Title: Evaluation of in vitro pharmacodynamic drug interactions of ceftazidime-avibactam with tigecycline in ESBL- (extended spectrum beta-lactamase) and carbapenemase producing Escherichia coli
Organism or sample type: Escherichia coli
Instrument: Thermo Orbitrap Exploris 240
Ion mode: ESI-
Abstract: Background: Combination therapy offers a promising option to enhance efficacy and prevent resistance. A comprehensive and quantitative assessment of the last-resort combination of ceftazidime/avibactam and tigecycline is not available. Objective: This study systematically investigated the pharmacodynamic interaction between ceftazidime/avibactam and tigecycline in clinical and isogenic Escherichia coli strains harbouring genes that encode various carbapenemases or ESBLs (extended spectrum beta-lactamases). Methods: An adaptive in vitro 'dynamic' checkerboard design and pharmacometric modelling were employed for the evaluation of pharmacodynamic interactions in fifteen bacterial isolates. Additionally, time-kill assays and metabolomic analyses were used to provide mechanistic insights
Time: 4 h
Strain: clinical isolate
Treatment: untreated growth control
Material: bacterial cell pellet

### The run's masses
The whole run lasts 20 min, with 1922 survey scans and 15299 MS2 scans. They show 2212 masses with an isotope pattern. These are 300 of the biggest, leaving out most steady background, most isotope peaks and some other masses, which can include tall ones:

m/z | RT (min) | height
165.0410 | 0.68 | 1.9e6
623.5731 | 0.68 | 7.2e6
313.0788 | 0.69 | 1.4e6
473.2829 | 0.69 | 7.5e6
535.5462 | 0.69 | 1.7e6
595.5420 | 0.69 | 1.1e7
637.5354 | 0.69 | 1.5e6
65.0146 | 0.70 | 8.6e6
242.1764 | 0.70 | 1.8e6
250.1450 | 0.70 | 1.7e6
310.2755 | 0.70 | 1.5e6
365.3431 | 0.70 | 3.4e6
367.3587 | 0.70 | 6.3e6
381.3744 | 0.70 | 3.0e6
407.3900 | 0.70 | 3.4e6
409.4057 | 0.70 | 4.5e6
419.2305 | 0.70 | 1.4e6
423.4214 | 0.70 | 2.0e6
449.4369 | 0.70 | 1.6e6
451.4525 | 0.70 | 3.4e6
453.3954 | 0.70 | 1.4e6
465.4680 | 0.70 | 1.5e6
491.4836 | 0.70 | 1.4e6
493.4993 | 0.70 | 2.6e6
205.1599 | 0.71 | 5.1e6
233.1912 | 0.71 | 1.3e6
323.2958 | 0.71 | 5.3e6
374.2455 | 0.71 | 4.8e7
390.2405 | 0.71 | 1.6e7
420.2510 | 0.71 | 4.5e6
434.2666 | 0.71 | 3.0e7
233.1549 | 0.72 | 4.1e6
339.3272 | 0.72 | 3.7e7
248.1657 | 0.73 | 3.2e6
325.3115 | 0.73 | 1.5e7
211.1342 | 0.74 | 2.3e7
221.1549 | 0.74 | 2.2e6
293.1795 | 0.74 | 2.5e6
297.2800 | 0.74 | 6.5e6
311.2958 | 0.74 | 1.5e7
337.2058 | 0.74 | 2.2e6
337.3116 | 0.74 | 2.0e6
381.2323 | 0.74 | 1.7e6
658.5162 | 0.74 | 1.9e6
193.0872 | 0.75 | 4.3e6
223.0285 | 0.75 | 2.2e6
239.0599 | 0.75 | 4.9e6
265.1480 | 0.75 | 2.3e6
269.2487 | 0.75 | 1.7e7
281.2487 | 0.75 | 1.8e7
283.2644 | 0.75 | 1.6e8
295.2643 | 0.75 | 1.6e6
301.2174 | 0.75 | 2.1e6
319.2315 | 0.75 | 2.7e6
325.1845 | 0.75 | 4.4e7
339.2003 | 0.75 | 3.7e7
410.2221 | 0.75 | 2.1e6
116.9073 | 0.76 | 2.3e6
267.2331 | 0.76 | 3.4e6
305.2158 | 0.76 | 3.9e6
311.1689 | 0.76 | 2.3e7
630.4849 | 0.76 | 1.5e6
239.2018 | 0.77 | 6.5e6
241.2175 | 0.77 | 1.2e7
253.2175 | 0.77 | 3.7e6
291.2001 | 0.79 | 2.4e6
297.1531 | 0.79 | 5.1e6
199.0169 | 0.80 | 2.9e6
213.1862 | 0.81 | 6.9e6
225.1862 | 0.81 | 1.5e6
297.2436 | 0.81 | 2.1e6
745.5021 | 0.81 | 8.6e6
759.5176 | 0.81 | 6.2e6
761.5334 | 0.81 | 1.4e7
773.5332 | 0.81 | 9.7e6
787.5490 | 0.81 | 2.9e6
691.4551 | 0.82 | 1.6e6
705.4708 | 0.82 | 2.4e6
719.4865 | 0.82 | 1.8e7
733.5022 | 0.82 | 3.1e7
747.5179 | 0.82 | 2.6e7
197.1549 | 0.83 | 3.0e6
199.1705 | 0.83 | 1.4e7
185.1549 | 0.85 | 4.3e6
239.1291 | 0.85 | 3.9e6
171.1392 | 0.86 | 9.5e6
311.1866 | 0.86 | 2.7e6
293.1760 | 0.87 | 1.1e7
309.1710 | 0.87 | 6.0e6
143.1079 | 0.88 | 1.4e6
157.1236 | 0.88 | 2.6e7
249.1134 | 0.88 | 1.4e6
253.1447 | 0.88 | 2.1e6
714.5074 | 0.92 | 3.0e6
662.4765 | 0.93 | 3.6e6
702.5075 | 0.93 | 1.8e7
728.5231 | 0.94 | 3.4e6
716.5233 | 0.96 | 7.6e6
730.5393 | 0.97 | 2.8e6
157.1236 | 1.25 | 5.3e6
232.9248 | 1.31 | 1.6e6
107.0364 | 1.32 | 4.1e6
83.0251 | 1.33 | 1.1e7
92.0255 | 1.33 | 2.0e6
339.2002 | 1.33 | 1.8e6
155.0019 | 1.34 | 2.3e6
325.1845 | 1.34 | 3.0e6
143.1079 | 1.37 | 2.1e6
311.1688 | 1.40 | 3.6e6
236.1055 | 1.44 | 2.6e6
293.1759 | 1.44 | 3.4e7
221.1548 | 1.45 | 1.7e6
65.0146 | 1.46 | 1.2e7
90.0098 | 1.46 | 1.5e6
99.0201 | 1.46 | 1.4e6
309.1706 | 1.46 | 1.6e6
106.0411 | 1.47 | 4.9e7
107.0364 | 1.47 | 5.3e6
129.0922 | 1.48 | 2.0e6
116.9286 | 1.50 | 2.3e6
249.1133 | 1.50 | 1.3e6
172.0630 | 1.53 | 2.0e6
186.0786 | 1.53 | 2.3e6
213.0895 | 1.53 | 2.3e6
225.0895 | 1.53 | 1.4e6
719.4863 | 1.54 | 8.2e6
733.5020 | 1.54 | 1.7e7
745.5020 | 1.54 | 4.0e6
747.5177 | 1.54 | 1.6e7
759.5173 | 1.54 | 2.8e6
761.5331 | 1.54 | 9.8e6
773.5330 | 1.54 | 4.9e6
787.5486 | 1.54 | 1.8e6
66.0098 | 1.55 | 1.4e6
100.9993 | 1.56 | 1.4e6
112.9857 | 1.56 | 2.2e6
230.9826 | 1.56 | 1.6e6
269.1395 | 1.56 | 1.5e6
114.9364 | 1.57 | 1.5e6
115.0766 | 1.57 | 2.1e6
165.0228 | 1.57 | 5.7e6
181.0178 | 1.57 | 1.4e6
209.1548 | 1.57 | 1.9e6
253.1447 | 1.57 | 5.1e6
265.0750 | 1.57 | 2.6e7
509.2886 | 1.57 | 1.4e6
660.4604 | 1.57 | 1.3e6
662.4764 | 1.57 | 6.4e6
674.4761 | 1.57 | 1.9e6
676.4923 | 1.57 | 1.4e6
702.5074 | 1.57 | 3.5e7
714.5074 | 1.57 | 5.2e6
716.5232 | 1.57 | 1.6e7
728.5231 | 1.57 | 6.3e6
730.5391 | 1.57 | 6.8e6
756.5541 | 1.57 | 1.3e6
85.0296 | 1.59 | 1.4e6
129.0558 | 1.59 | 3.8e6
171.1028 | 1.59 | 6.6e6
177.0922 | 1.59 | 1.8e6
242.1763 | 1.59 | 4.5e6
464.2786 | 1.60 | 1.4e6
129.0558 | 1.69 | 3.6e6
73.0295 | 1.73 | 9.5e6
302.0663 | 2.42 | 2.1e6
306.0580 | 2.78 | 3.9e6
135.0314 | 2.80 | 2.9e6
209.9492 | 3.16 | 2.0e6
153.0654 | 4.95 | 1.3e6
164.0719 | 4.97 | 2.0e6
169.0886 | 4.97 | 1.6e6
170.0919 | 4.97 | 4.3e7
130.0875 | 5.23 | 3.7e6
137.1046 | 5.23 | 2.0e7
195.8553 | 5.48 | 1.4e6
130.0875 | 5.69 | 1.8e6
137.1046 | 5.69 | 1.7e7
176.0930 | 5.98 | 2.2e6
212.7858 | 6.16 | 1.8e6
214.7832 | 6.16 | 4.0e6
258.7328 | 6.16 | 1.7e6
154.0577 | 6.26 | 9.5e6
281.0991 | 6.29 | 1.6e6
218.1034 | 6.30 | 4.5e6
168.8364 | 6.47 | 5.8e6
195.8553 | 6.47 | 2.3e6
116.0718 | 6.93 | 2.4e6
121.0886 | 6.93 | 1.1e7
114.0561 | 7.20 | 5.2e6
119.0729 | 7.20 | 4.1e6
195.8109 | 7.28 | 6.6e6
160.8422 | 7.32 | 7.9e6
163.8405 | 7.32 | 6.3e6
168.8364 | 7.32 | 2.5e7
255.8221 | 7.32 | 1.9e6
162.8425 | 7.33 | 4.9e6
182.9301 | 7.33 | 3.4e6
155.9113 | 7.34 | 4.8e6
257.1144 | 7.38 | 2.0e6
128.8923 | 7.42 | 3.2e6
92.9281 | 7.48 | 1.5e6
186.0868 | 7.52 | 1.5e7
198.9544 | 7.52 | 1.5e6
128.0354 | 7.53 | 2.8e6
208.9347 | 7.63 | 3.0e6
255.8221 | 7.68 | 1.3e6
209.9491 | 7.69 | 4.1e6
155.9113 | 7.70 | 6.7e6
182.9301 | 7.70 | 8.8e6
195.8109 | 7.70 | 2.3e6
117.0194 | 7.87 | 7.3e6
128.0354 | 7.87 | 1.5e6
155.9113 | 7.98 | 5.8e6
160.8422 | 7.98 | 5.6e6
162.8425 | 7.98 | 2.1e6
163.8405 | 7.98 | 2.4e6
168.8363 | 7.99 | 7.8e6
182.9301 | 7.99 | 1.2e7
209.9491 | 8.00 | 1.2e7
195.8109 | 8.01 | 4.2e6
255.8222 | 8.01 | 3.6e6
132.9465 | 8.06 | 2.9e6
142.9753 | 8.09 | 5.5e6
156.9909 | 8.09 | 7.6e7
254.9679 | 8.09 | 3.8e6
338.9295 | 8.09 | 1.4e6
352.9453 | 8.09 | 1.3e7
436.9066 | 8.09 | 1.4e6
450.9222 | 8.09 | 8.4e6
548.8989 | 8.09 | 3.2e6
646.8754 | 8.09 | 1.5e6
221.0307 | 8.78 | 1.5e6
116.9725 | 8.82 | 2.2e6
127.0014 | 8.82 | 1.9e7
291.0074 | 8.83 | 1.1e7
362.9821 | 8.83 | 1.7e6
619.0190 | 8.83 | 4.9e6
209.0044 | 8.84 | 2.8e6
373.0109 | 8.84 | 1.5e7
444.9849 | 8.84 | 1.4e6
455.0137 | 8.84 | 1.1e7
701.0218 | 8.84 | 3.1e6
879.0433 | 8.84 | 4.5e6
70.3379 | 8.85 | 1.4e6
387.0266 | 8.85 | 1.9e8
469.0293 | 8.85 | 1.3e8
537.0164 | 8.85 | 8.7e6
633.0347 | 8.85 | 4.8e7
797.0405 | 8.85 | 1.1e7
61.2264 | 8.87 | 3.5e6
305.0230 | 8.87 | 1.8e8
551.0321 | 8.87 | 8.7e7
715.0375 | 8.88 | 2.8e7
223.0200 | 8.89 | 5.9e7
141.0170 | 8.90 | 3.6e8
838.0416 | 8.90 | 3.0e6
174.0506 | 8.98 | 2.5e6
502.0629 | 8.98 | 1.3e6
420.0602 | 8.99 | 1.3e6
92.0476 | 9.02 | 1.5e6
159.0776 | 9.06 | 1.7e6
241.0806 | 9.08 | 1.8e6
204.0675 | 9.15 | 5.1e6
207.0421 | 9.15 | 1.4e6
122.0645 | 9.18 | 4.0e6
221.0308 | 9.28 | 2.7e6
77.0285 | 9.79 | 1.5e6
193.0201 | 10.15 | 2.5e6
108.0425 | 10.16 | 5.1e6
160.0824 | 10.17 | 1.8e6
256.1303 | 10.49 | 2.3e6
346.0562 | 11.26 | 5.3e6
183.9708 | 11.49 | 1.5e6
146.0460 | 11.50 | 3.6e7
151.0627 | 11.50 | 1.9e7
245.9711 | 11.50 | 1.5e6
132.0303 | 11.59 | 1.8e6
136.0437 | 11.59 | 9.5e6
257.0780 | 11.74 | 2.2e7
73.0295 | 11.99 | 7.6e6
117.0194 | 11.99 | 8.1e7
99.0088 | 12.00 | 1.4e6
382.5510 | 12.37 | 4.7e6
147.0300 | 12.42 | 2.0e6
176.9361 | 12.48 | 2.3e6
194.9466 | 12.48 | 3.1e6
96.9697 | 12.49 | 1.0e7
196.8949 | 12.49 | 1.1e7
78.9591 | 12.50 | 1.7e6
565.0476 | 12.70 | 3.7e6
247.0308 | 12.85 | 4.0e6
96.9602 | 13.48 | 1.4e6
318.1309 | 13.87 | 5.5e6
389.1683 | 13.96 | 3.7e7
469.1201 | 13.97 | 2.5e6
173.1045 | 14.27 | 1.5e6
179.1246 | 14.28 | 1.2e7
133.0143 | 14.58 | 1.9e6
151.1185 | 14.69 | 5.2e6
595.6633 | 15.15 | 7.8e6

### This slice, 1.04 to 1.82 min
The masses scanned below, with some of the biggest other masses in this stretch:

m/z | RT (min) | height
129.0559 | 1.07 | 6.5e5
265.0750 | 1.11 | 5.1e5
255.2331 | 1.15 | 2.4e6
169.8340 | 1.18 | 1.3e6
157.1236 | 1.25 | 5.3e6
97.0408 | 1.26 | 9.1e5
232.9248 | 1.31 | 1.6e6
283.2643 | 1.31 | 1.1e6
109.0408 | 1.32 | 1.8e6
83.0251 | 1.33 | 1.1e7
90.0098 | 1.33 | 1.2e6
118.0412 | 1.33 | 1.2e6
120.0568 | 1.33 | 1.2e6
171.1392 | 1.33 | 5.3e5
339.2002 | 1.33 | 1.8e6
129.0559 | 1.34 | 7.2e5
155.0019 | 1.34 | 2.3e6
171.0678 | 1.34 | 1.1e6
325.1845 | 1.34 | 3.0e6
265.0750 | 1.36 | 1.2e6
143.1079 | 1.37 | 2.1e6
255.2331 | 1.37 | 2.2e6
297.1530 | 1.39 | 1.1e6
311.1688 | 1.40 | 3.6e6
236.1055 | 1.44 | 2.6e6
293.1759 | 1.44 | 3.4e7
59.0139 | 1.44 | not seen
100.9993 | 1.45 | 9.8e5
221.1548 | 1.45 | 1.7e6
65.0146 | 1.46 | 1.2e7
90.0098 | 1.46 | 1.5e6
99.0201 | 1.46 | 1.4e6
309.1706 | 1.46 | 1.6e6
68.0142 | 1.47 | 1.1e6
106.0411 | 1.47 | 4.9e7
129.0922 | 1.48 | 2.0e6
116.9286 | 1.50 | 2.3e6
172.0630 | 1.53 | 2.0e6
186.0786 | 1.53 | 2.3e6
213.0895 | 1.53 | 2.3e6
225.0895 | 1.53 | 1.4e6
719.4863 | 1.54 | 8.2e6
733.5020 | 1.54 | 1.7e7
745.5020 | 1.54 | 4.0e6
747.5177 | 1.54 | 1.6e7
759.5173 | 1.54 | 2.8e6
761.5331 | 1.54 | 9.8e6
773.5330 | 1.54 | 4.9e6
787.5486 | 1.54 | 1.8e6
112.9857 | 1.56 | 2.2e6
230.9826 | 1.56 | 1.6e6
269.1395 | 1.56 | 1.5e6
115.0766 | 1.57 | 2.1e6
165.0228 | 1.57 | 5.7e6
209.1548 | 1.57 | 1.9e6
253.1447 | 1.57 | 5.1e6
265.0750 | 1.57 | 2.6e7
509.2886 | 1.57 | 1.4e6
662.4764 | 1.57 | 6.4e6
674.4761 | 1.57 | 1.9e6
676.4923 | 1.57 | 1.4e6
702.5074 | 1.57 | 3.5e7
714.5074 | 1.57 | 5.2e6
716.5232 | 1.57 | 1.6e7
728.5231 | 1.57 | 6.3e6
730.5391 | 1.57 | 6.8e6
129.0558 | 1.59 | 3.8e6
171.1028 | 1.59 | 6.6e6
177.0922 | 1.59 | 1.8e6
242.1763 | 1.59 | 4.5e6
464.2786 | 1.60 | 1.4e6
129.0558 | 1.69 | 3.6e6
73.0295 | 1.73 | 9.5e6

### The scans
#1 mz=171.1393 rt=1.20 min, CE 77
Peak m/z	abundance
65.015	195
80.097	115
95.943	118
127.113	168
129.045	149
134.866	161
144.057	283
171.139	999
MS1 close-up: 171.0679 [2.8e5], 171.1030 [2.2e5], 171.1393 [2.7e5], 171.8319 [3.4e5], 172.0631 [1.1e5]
Tentative composition C10H19O2-. The spectrum may be mixed.

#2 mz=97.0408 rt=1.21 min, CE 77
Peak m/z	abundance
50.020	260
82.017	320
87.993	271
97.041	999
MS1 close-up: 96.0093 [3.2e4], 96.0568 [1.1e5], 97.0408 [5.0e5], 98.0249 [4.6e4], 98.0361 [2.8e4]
Ion C4H5N2O-, likely [M-H]- of C4H6N2O; structure open.

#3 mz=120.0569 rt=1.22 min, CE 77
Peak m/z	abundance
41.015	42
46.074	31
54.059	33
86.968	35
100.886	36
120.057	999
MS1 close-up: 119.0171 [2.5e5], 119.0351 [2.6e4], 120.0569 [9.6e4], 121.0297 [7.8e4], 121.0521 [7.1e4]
Tentative composition C6H6N3-.

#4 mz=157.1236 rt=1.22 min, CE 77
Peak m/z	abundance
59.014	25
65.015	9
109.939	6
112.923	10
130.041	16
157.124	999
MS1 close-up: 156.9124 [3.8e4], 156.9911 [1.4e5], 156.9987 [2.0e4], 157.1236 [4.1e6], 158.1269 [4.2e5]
Ion C9H17O2-, likely [M-H]- of C9H18O2; structure open.

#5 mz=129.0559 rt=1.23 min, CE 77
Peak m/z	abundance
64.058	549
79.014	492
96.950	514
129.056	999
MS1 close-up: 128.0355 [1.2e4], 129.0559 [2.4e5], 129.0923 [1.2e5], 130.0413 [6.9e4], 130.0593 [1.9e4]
Tentative composition C6H9O3-.

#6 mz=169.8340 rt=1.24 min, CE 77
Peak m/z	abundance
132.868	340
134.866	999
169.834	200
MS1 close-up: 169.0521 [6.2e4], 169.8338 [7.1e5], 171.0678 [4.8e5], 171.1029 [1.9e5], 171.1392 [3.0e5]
Likely inorganic or metal-containing ion.

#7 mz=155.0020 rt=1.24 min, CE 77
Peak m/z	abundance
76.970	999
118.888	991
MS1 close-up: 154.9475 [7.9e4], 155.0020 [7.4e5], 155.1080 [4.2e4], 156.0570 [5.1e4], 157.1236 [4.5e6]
Tentative composition C3H7O5S-.
Fragment ions: m/z 76.970 CHO2S-

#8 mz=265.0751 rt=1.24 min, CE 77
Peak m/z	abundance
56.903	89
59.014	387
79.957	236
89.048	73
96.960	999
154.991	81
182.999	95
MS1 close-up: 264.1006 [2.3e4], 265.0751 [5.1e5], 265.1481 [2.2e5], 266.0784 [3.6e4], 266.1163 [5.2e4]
Tentative composition C10H17O6S-.
Fragment ions: m/z 59.014 C2H3O2-; m/z 96.960 HO4S-

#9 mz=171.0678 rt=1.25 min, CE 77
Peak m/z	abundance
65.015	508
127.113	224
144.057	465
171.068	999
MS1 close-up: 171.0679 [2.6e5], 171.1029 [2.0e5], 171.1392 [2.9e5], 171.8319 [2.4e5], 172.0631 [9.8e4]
Ion C9H7N4-, likely [M-H]- of C9H8N4; structure open. The spectrum may be mixed.
Fragment ions: m/z 65.015 C3HN2-; m/z 144.057 C8H6N3-; m/z 171.068 C9H7N4- (precursor)

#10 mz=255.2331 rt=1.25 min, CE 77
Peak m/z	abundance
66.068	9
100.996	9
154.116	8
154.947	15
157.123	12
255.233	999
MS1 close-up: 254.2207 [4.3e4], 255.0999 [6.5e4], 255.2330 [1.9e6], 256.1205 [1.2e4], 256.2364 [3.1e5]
Tentative composition C16H31O2-. Possibly formed in the source.

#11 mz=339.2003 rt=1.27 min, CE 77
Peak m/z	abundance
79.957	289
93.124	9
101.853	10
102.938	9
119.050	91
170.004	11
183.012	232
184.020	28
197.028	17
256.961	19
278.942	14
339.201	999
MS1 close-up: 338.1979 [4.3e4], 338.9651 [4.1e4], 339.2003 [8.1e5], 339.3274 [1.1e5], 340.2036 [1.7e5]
Reads as calcium adduct ion (CaC13H35N2O3S-).

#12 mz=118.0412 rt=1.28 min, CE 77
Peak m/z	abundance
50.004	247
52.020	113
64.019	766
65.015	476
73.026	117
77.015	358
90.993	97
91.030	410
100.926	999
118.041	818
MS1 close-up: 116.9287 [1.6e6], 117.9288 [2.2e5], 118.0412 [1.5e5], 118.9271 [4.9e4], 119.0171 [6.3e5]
Ion C6H4N3-, likely [M-H]- of C6H5N3; structure open. The spectrum may be mixed.
Fragment ions: m/z 50.004 C3N-; m/z 52.020 C3H2N-; m/z 64.019 C4H2N-; m/z 65.015 C3HN2-; m/z 77.015 C4HN2-; m/z 91.030 C5H3N2-; m/z 118.041 C6H4N3- (precursor)
Structure candidates for C6H5N3 [M-H]-, most likely first: 5H-pyrrolo[2,3-b]pyrazine, c1cnc2[nH]ccc2n1, p=0.07; propane-1,1,3-tricarbonitrile, N#CCCC(C#N)C#N, p=0.05; Pyrazolopyrimidine, c1cnc2ccnn2c1, p=0.03; not listed, p=0.85

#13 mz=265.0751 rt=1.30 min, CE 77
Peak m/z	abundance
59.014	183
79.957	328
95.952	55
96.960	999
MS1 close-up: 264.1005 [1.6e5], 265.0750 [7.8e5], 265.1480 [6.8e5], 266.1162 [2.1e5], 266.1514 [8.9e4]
Tentative composition C10H17O6S-. The spectrum may be mixed.
Fragment ions: m/z 59.014 C2H3O2-; m/z 96.960 HO4S-

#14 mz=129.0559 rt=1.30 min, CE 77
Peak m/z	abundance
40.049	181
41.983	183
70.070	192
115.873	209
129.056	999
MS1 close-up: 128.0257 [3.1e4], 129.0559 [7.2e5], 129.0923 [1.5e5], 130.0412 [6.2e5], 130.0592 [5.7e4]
The ion is C6H9O3-.

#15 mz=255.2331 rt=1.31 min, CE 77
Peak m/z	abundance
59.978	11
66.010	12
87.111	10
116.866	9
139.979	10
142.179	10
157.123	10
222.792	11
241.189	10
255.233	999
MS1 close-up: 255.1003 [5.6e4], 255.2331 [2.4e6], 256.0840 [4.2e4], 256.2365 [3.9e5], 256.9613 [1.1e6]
Tentative composition C16H31O2-. Possibly formed in the source.

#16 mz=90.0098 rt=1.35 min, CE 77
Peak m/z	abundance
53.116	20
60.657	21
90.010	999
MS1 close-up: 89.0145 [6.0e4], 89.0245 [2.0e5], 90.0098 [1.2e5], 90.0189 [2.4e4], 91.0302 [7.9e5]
Tentative composition C4N3-. This scan alone may not settle the call.

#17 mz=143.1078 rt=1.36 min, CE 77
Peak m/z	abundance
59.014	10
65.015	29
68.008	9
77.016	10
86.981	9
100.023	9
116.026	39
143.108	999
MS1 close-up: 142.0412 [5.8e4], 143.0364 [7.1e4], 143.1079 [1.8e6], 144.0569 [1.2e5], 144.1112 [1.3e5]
Ion C8H15O2-, likely [M-H]- of C8H16O2; structure open.

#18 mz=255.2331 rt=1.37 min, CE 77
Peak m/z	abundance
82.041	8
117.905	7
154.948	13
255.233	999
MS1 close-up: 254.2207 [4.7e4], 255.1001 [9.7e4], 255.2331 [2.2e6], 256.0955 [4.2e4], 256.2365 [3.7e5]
The ion is C16H31O2-. Possibly formed in the source.

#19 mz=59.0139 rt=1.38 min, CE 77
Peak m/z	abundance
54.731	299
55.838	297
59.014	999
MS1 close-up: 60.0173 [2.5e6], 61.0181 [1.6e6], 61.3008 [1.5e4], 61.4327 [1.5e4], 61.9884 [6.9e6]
The ion is C2H3O2-. This scan alone may not settle the call.

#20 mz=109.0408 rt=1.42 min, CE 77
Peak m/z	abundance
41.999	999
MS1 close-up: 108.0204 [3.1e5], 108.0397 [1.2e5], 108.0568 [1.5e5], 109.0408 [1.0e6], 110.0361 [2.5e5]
The ion is C5H5N2O-.
Fragment ions: m/z 41.999 CNO-
Structure candidates for C5H6N2O [M-H]-, most likely first: 1,2-dihydrodiazepin-5-one, O=C1C=CNNC=C1, p=0.08; 1-Acetylimidazole, CC(=O)n1ccnc1, p=0.04; not listed, p=0.88

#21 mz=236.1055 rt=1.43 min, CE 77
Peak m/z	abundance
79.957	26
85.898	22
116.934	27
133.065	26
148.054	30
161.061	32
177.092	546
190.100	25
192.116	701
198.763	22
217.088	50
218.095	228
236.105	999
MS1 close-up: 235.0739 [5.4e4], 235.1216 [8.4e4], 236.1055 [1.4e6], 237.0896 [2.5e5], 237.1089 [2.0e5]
Neutral losses: H2O to 218.095, CO2 to 192.116. Candidate ion formulas, none certain: C9H19NO4P-, score 0.16.

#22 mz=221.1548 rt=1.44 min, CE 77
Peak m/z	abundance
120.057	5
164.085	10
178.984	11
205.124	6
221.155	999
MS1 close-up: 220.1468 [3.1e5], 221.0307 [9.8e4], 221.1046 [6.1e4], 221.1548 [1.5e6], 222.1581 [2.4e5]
The ion is C14H21O2-. Possibly formed in the source.

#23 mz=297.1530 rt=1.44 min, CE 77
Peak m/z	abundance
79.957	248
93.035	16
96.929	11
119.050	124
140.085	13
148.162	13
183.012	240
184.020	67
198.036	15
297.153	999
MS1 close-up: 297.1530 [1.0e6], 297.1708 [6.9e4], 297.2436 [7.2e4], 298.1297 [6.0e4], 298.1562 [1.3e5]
Tentatively 4-decan-3-ylbenzenesulfonic acid, CCCCCCCC(CC)c1ccc(S(=O)(=O)O)cc1 or a related isomer (C16H26O3S, [M-H]-). Likely class: Benzene and substituted derivatives.
Fragment ions: m/z 93.035 C6H5O-; m/z 119.050 C8H7O-; m/z 183.012 C8H7O3S-; m/z 184.020 C8H8O3S-•; m/z 297.153 C16H25O3S- (precursor)
Structure candidates for C16H26O3S [M-H]-, most likely first: 4-decan-3-ylbenzenesulfonic acid, CCCCCCCC(CC)c1ccc(S(=O)(=O)O)cc1, p=0.26; 4-decan-5-ylbenzenesulfonic acid, CCCCCC(CCCC)c1ccc(S(=O)(=O)O)cc1, p=0.13; C10-LAS, CCCCCCC(CCC)c1ccc(S(=O)(=O)O)cc1, p=0.10; 4-decan-2-ylbenzenesulfonic acid, CCCCCCCCC(C)c1ccc(S(=O)(=O)O)cc1, p=0.09; not listed, p=0.42

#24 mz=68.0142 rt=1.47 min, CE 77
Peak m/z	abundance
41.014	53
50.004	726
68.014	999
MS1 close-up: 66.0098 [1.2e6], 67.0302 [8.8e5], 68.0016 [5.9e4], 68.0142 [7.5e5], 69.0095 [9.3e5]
Ion C3H2NO-, likely [M-H]- of C3H3NO; structure open.
Fragment ions: m/z 50.004 C3N-; m/z 68.014 C3H2NO- (precursor)
Structure candidates for C3H3NO [M-H]-, most likely first: Propiolamide, C#CC(N)=O, p=0.10; 3-oxopropanenitrile, N#CCC=O, p=0.08; 2-aminocycloprop-2-en-1-one, Nc1cc1=O, p=0.07; Acetyl cyanide, CC(=O)C#N, p=0.06; not listed, p=0.69

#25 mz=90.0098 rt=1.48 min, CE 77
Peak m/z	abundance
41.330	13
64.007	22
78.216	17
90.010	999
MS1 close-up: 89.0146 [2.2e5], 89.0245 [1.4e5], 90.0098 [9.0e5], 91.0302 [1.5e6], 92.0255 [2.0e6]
Tentative composition C4N3-. This scan alone may not settle the call.

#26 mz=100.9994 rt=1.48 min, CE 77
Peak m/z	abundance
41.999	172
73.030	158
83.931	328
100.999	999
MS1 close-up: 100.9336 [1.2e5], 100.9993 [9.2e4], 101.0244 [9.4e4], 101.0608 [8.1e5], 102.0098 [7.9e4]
The ion is C2HN2O3-. This scan alone may not settle the call. The spectrum may be mixed.

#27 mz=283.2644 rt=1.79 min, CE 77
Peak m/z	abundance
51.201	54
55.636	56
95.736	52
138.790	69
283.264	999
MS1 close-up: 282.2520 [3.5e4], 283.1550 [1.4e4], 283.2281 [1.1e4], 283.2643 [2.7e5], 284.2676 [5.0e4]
The ion is C18H35O2-. This scan alone may not settle the call.

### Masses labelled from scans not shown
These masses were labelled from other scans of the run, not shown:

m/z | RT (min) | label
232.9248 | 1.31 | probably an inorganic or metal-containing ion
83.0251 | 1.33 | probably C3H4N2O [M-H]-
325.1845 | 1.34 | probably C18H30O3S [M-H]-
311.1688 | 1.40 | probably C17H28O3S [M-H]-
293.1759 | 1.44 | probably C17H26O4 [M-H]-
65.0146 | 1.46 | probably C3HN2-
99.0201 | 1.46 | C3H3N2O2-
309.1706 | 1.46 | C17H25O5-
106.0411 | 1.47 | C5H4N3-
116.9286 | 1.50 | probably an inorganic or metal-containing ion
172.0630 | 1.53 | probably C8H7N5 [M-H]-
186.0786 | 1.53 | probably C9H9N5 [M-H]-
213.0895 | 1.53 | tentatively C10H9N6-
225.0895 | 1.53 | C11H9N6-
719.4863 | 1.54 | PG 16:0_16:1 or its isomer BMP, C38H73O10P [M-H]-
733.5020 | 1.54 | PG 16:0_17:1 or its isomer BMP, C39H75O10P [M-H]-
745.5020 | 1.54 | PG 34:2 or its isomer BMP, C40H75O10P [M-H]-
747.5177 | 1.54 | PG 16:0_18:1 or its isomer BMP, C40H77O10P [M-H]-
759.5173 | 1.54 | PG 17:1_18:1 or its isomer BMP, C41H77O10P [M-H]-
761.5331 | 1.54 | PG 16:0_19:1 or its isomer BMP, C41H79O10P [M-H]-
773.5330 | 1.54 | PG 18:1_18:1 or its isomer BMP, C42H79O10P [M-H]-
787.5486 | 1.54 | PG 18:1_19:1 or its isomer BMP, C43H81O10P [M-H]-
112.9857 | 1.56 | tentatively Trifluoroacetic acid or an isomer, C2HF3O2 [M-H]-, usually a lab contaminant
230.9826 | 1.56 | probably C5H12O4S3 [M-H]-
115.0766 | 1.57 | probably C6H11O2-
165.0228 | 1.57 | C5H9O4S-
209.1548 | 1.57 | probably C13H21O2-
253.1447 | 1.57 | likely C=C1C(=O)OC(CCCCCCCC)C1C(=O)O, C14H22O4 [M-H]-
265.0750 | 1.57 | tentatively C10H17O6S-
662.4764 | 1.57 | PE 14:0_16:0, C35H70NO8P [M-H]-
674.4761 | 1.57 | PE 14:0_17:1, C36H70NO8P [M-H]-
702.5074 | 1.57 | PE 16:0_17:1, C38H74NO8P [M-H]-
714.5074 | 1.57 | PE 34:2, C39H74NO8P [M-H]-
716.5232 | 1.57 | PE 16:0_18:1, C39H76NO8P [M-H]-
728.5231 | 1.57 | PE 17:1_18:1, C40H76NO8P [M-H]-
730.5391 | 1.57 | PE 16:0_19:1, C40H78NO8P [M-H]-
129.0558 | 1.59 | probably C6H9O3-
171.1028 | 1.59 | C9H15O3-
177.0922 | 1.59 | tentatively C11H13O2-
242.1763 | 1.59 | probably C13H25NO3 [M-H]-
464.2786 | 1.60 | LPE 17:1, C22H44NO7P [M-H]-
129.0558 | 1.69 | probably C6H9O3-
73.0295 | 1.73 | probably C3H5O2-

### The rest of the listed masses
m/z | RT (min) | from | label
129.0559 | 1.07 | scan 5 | tentatively C6H9O3-
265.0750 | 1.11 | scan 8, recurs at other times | tentatively C10H17O6S- (perhaps background, or a peak's tail)
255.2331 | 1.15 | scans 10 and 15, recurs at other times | tentatively C16H31O2- (perhaps background, or a peak's tail)
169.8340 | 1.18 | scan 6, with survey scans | probably an isotope peak of 167.8369
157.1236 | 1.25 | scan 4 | probably C9H18O2 [M-H]-
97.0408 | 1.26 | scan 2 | probably C4H6N2O [M-H]-
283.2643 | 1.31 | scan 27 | probably C18H35O2-
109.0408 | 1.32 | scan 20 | C5H5N2O-
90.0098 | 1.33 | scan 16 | tentatively C4N3-
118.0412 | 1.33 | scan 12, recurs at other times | probably C6H5N3 [M-H]- (the spectrum may be mixed) (perhaps background, or a peak's tail)
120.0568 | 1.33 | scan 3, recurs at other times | tentatively C6H6N3- (perhaps background, or a peak's tail)
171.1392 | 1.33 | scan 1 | tentatively C10H19O2- (the spectrum may be mixed)
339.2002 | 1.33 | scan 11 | probably a calcium adduct ion
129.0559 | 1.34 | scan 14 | probably C6H9O3-
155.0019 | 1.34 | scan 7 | tentatively C3H7O5S-
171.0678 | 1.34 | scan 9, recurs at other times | probably C9H8N4 [M-H]- (the spectrum may be mixed) (perhaps background, or a peak's tail)
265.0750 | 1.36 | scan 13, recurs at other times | tentatively C10H17O6S- (the spectrum may be mixed) (perhaps background, or a peak's tail)
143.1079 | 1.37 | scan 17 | probably C8H16O2 [M-H]-
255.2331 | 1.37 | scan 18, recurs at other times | probably C16H31O2- (perhaps background, or a peak's tail)
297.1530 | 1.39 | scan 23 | tentatively 4-decan-3-ylbenzenesulfonic acid or an isomer, C16H26O3S [M-H]-, usually a lab contaminant
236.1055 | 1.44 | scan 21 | unknown
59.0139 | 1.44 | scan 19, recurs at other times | probably C2H3O2- (not in the survey scan, so doubtful) (perhaps background, or a peak's tail)
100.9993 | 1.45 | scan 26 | probably C2HN2O3- (the spectrum may be mixed)
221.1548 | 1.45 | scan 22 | probably C14H21O2-
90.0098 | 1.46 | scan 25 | tentatively C4N3-
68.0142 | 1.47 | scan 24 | probably C3H3NO [M-H]-
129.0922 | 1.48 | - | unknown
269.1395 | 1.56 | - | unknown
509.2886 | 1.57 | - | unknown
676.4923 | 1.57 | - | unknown